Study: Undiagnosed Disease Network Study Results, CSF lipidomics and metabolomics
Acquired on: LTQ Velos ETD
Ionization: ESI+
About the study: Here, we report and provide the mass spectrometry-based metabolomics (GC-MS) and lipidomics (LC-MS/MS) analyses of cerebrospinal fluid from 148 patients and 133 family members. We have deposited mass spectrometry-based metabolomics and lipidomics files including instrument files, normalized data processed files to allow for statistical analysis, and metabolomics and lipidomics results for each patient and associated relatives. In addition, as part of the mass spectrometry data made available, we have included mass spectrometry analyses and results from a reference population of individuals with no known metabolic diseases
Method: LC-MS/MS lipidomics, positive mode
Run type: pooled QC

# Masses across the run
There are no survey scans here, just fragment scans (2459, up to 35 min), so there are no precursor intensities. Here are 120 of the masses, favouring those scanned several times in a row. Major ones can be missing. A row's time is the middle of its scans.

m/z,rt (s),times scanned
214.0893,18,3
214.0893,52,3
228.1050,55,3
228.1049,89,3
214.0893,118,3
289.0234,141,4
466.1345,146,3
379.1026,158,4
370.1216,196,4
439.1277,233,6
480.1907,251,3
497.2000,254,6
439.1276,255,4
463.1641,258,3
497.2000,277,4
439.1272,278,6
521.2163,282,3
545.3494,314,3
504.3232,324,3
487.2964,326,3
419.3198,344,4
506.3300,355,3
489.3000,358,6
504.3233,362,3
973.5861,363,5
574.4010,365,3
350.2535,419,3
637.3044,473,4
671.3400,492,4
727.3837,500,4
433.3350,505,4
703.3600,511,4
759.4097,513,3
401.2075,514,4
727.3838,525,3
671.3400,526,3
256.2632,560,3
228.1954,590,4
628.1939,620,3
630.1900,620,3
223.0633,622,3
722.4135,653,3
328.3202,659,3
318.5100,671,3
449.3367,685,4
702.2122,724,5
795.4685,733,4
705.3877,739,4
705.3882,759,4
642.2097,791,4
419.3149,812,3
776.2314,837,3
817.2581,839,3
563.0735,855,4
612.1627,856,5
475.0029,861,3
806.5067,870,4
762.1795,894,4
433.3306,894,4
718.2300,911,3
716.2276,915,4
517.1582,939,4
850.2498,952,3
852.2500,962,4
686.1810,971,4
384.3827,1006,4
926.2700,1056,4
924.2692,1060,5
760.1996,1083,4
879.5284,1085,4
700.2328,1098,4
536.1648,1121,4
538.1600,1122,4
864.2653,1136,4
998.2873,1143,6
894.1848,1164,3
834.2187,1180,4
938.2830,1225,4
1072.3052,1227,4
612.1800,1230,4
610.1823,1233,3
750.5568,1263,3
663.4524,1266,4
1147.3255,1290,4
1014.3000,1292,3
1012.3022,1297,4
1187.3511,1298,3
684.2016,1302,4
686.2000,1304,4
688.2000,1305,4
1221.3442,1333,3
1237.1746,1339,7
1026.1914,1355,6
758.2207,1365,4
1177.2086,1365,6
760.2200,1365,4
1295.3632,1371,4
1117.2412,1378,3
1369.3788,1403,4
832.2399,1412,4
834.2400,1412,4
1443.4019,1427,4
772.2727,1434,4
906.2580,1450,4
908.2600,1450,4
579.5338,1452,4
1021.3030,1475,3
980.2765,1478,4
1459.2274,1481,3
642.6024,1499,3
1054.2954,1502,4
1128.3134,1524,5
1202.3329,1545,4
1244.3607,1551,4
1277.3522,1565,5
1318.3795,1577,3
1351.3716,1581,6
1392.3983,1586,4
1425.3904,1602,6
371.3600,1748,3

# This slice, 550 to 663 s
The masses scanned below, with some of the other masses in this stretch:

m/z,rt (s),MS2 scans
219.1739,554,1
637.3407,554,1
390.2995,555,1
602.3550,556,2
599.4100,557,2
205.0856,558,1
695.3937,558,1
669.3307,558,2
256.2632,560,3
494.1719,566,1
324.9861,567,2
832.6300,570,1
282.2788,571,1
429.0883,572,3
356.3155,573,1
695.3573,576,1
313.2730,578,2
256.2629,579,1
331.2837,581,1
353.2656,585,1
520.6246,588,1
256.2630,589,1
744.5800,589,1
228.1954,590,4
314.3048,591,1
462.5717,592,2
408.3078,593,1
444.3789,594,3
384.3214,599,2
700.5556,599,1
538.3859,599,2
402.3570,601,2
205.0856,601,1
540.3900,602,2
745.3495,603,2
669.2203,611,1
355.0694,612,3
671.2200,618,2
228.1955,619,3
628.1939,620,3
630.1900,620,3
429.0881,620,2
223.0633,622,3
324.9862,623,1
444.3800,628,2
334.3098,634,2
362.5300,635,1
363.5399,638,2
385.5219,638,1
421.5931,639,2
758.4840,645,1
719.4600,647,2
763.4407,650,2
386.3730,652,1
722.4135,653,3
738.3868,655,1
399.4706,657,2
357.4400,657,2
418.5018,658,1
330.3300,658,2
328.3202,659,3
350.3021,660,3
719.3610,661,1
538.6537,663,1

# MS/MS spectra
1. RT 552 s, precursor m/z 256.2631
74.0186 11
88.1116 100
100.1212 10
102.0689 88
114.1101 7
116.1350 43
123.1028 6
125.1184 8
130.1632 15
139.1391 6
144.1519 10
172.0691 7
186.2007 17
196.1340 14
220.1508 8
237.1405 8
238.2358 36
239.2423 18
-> Best ion formula, uncertain: C16H34NO+.

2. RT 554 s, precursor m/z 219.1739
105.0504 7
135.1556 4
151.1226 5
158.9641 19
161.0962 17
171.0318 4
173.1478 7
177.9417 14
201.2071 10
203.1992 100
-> Best ion formula, uncertain: C15H23O+. A better scan would help confirm this. Some main peaks are unassigned, so the spectrum may be mixed.

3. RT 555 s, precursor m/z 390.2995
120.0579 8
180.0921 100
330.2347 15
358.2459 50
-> Best ion formula, uncertain: C24H40NO3+.

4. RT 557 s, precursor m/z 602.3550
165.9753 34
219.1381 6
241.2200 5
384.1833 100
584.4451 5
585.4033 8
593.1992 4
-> The ion is C34H49N3NaO5+. A better scan would help confirm this.

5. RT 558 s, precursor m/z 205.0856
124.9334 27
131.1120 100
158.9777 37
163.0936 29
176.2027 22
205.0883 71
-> Best ion formula, uncertain: C12H13O3+.

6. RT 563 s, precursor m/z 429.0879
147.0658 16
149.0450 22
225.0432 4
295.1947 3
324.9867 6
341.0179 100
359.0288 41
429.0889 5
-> Likely siloxane background ion.

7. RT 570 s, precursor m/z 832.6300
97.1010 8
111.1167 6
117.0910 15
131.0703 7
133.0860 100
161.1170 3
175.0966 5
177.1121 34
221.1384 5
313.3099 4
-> [M+NH4]+ of C42H86O14; a weak lead is CCCCCCCCCCCCCCCCOCCOCCOCCOCCOCCOCCOCCOCCOCCOCCOCCOCCOCCO or something close to it. Class: Organooxygen compounds.

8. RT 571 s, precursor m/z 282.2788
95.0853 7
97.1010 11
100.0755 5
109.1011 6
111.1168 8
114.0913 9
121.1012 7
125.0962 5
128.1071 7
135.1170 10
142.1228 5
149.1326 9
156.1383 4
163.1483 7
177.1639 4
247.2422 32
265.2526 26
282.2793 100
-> Losses from the precursor: NH3 to 265.2526, H2O + NH3 to 247.2422. Tentatively the lipid FA 18:1 amide (C18H35NO, [M+H]+).

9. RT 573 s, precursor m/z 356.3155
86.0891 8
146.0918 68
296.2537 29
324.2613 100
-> Best ion formula, uncertain: C21H42NO3+. Some main peaks are unassigned, so the spectrum may be mixed.

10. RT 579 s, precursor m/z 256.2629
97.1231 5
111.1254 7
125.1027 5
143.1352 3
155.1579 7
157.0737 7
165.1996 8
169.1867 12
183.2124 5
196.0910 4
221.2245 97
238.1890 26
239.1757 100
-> Best ion formula, uncertain: C16H34NO+. A better scan would help confirm this. Some main peaks are unassigned, so the spectrum may be mixed.

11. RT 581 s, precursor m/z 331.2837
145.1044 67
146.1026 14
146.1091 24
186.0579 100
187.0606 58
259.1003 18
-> Best ion formula, uncertain: C19H39O4+. A better scan would help confirm this.

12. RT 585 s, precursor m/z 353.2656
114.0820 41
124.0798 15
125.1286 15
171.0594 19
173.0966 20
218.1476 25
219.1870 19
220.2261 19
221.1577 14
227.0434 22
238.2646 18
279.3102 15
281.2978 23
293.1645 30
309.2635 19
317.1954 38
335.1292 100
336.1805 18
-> Best ion formula, uncertain: C19H38NaO4+. Another ion of the same compound would help confirm this. Some main peaks are unassigned, so the spectrum may be mixed.

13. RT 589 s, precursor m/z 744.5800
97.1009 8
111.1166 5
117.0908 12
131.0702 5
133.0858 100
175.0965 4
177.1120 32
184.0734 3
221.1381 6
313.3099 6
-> [M+NH4]+ of C38H78O12; a weak lead is CCCCCCCCCCCCCCCCOCCOCCOCCOCCOCCOCCOCCOCCOCCOCCOCCO or something close to it. Class: Organooxygen compounds. A better scan would help confirm this.

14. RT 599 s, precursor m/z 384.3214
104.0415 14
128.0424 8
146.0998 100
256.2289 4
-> The ion is C21H42N3O3+. A better scan would help confirm this.

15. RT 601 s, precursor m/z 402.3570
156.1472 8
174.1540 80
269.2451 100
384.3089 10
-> The ion is C23H48NO4+. A better scan would help confirm this.

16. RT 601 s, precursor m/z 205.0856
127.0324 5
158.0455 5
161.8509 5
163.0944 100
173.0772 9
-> Best ion formula, uncertain: C12H13O3+.

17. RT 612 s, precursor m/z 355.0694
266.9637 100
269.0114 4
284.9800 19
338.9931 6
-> Likely inorganic or metal-containing ion.

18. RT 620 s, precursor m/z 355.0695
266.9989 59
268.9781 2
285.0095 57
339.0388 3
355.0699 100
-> Likely siloxane background ion.

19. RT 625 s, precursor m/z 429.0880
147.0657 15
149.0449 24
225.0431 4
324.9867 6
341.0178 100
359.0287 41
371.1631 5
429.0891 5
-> Likely siloxane background ion.

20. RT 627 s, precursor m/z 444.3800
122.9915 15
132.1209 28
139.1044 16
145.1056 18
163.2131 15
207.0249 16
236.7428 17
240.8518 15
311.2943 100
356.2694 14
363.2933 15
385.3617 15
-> Likely siloxane background ion. A better scan would help confirm this.

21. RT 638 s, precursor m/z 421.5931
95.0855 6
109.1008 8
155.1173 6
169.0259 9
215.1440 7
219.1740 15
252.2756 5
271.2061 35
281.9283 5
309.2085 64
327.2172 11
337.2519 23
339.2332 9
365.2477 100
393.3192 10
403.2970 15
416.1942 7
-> Fragments with one fitting formula: 109.1008 C8H13+, 95.0855 C7H11+. No formula scored well. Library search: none.

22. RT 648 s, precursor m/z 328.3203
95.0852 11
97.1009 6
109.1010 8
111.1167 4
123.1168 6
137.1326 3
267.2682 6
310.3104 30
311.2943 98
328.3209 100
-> Losses from the precursor: NH3 to 311.2943, H2O to 310.3104. Assigned product ions: 311.2943 C20H39O2+, 310.3104 C20H40NO+, 95.0852 C7H11+. [M+H]+ of C20H41NO2; probably NAE 18:0, CCCCCCCCCCCCCCCCCC(=O)NCCO or a near isomer. Class: Organonitrogen compounds.

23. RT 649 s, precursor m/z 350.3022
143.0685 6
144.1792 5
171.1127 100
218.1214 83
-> Elutes with scan 22, and the two masses fit one molecule, C20H41NO2, as [M+H]+ there and [M+Na]+ here. The ion is then C20H41NNaO2+.

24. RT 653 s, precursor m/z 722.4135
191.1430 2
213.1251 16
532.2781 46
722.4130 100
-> [M+Na]+ of C42H57N3O6; best candidate, uncertain: Antioxidant TH-1790, Cc1cc(C(C)(C)C)c(O)c(C)c1Cn1c(=O)n(Cc2c(C)cc(C(C)(C)C)c(O)c2C)c(=O)n(Cc2c(C)cc(C(C)(C)C)c(O)c2C)c1=O. Class: Benzene and substituted derivatives.
Candidates for C42H57N3O6 [M+Na]+, with the chance of each: Antioxidant TH-1790, Cc1cc(C(C)(C)C)c(O)c(C)c1Cn1c(=O)n(Cc2c(C)cc(C(C)(C)C)c(O)c2C)c(=O)n(Cc2c(C)cc(C(C)(C)C)c(O)c2C)c1=O (0.57) | CCc1cc(Cn2c(=O)n(Cc3cc(CC)c(O)c(C(C)(C)C)c3)c(=O)n(Cc3cc(CC)c(O)c(C(C)(C)C)c3)c2=O)cc(C(C)(C)C)c1O (0.04) | CC(C)c1cc(Cn2c(=O)n(Cc3cc(C(C)C)c(O)c(C(C)C)c3)c(=O)n(Cc3cc(C(C)C)c(O)c(C(C)C)c3)c2=O)cc(C(C)C)c1O (0.04) | other (0.35)

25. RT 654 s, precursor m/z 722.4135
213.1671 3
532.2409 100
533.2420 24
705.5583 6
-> [M+Na]+ of C42H57N3O6; best candidate, uncertain: Antioxidant TH-1790, Cc1cc(C(C)(C)C)c(O)c(C)c1Cn1c(=O)n(Cc2c(C)cc(C(C)(C)C)c(O)c2C)c(=O)n(Cc2c(C)cc(C(C)(C)C)c(O)c2C)c1=O. Class: Benzene and substituted derivatives. A better scan would help confirm this.
Candidates for C42H57N3O6 [M+Na]+, with the chance of each: Antioxidant TH-1790, Cc1cc(C(C)(C)C)c(O)c(C)c1Cn1c(=O)n(Cc2c(C)cc(C(C)(C)C)c(O)c2C)c(=O)n(Cc2c(C)cc(C(C)(C)C)c(O)c2C)c1=O (0.53) | CCc1cc(Cn2c(=O)n(Cc3cc(CC)c(O)c(C(C)(C)C)c3)c(=O)n(Cc3cc(CC)c(O)c(C(C)(C)C)c3)c2=O)cc(C(C)(C)C)c1O (0.03) | CC(C)c1cc(Cn2c(=O)n(Cc3cc(C(C)C)c(O)c(C(C)C)c3)c(=O)n(Cc3cc(C(C)C)c(O)c(C(C)C)c3)c2=O)cc(C(C)C)c1O (0.03) | other (0.41)

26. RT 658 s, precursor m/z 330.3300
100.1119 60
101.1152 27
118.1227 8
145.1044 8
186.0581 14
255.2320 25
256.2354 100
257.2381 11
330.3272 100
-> Fragments with one fitting formula: 118.1227 C6H16NO+, 100.1119 C6H14N+. No formula scored well. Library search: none.

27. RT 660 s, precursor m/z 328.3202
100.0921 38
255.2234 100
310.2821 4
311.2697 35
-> The ion is C20H42NO2+. Some main peaks are unassigned, so the spectrum may be mixed.

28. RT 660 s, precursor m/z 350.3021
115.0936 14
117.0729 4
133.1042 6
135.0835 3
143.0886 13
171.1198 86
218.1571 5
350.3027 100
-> This mass peaks at the same time as that of scan 22, and the two masses fit one molecule, C20H41NO2, as [M+H]+ there and [M+Na]+ here. That would make the ion C20H41NNaO2+.

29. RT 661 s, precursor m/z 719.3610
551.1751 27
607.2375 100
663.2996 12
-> Losses from the precursor: C4H8 to 663.2996. Candidate ion formulas, none certain: C38H55O13+ 0.29. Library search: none.

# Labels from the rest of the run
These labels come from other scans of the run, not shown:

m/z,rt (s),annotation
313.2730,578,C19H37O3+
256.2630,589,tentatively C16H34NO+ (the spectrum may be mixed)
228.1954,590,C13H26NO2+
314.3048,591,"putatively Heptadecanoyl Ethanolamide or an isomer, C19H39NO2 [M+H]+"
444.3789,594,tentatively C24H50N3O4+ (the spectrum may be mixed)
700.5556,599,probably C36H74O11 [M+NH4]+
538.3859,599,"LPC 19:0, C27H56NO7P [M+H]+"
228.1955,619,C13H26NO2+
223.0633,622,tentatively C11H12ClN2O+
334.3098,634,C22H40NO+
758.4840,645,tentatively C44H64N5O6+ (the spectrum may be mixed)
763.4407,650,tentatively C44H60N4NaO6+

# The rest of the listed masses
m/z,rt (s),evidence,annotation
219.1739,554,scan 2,tentatively C15H23O+ (the spectrum may be mixed)
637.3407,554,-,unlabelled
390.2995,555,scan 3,tentatively C24H40NO3+
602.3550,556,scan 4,probably C34H49N3NaO5+
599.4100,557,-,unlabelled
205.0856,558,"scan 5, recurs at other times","tentatively C12H13O3+ (perhaps background, or a peak's tail)"
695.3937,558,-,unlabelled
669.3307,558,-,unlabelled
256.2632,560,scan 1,tentatively C16H34NO+
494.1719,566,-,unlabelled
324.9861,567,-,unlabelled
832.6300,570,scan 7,"tentatively CCCCCCCCCCCCCCCCOCCOCCOCCOCCOCCOCCOCCOCCOCCOCCOCCOCCOCCO or an isomer, C42H86O14 [M+NH4]+, usually a lab contaminant"
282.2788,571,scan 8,"tentatively FA 18:1 amide, C18H35NO [M+H]+, usually a lab contaminant"
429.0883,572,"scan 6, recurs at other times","probably a siloxane background ion (perhaps background, or a peak's tail)"
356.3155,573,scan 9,tentatively C21H42NO3+ (the spectrum may be mixed)
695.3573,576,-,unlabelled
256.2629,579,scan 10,tentatively C16H34NO+ (the spectrum may be mixed)
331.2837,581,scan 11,tentatively C19H39O4+
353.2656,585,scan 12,tentatively C19H38NaO4+ (the spectrum may be mixed)
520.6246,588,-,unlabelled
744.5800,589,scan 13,"tentatively CCCCCCCCCCCCCCCCOCCOCCOCCOCCOCCOCCOCCOCCOCCOCCOCCO or an isomer, C38H78O12 [M+NH4]+, usually a lab contaminant"
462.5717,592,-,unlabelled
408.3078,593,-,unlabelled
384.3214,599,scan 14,probably C21H42N3O3+
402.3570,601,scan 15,probably C23H48NO4+
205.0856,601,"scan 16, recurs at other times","tentatively C12H13O3+ (perhaps background, or a peak's tail)"
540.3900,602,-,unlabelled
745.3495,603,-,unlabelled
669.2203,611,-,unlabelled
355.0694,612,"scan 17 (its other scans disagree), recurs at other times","probably an inorganic or metal-containing ion (perhaps background, or a peak's tail)"
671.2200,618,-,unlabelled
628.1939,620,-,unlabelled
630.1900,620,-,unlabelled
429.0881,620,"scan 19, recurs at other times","probably a siloxane background ion (perhaps background, or a peak's tail)"
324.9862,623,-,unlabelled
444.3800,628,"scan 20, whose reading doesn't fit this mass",unlabelled
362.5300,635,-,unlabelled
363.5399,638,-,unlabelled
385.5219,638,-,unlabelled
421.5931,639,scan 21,unlabelled
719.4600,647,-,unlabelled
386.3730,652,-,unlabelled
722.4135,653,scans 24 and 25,"tentatively Antioxidant TH-1790, C42H57N3O6 [M+Na]+, usually a lab contaminant"
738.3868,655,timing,"probably [M+K]+ of the molecule that gives 722.4135 (tentatively Antioxidant TH-1790), usually a lab contaminant"
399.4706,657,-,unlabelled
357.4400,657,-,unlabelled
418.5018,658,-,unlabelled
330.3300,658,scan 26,unlabelled
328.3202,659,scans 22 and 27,"likely NAE 18:0 or an isomer, C20H41NO2 [M+H]+"
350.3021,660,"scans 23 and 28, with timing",probably [M+Na]+ of the molecule that gives 328.3202 (likely NAE 18:0 or an isomer)
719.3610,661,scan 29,unlabelled
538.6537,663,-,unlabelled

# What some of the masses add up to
- At 653 s, 2 masses probably come from one molecule, tentatively Antioxidant TH-1790 (C42H57N3O6), usually a lab contaminant: 722.4135 [M+Na]+ and 738.3868 [M+K]+.
- At 659 s, 2 masses probably come from one molecule, likely NAE 18:0 or an isomer (C20H41NO2): 328.3202 [M+H]+ and 350.3021 [M+Na]+.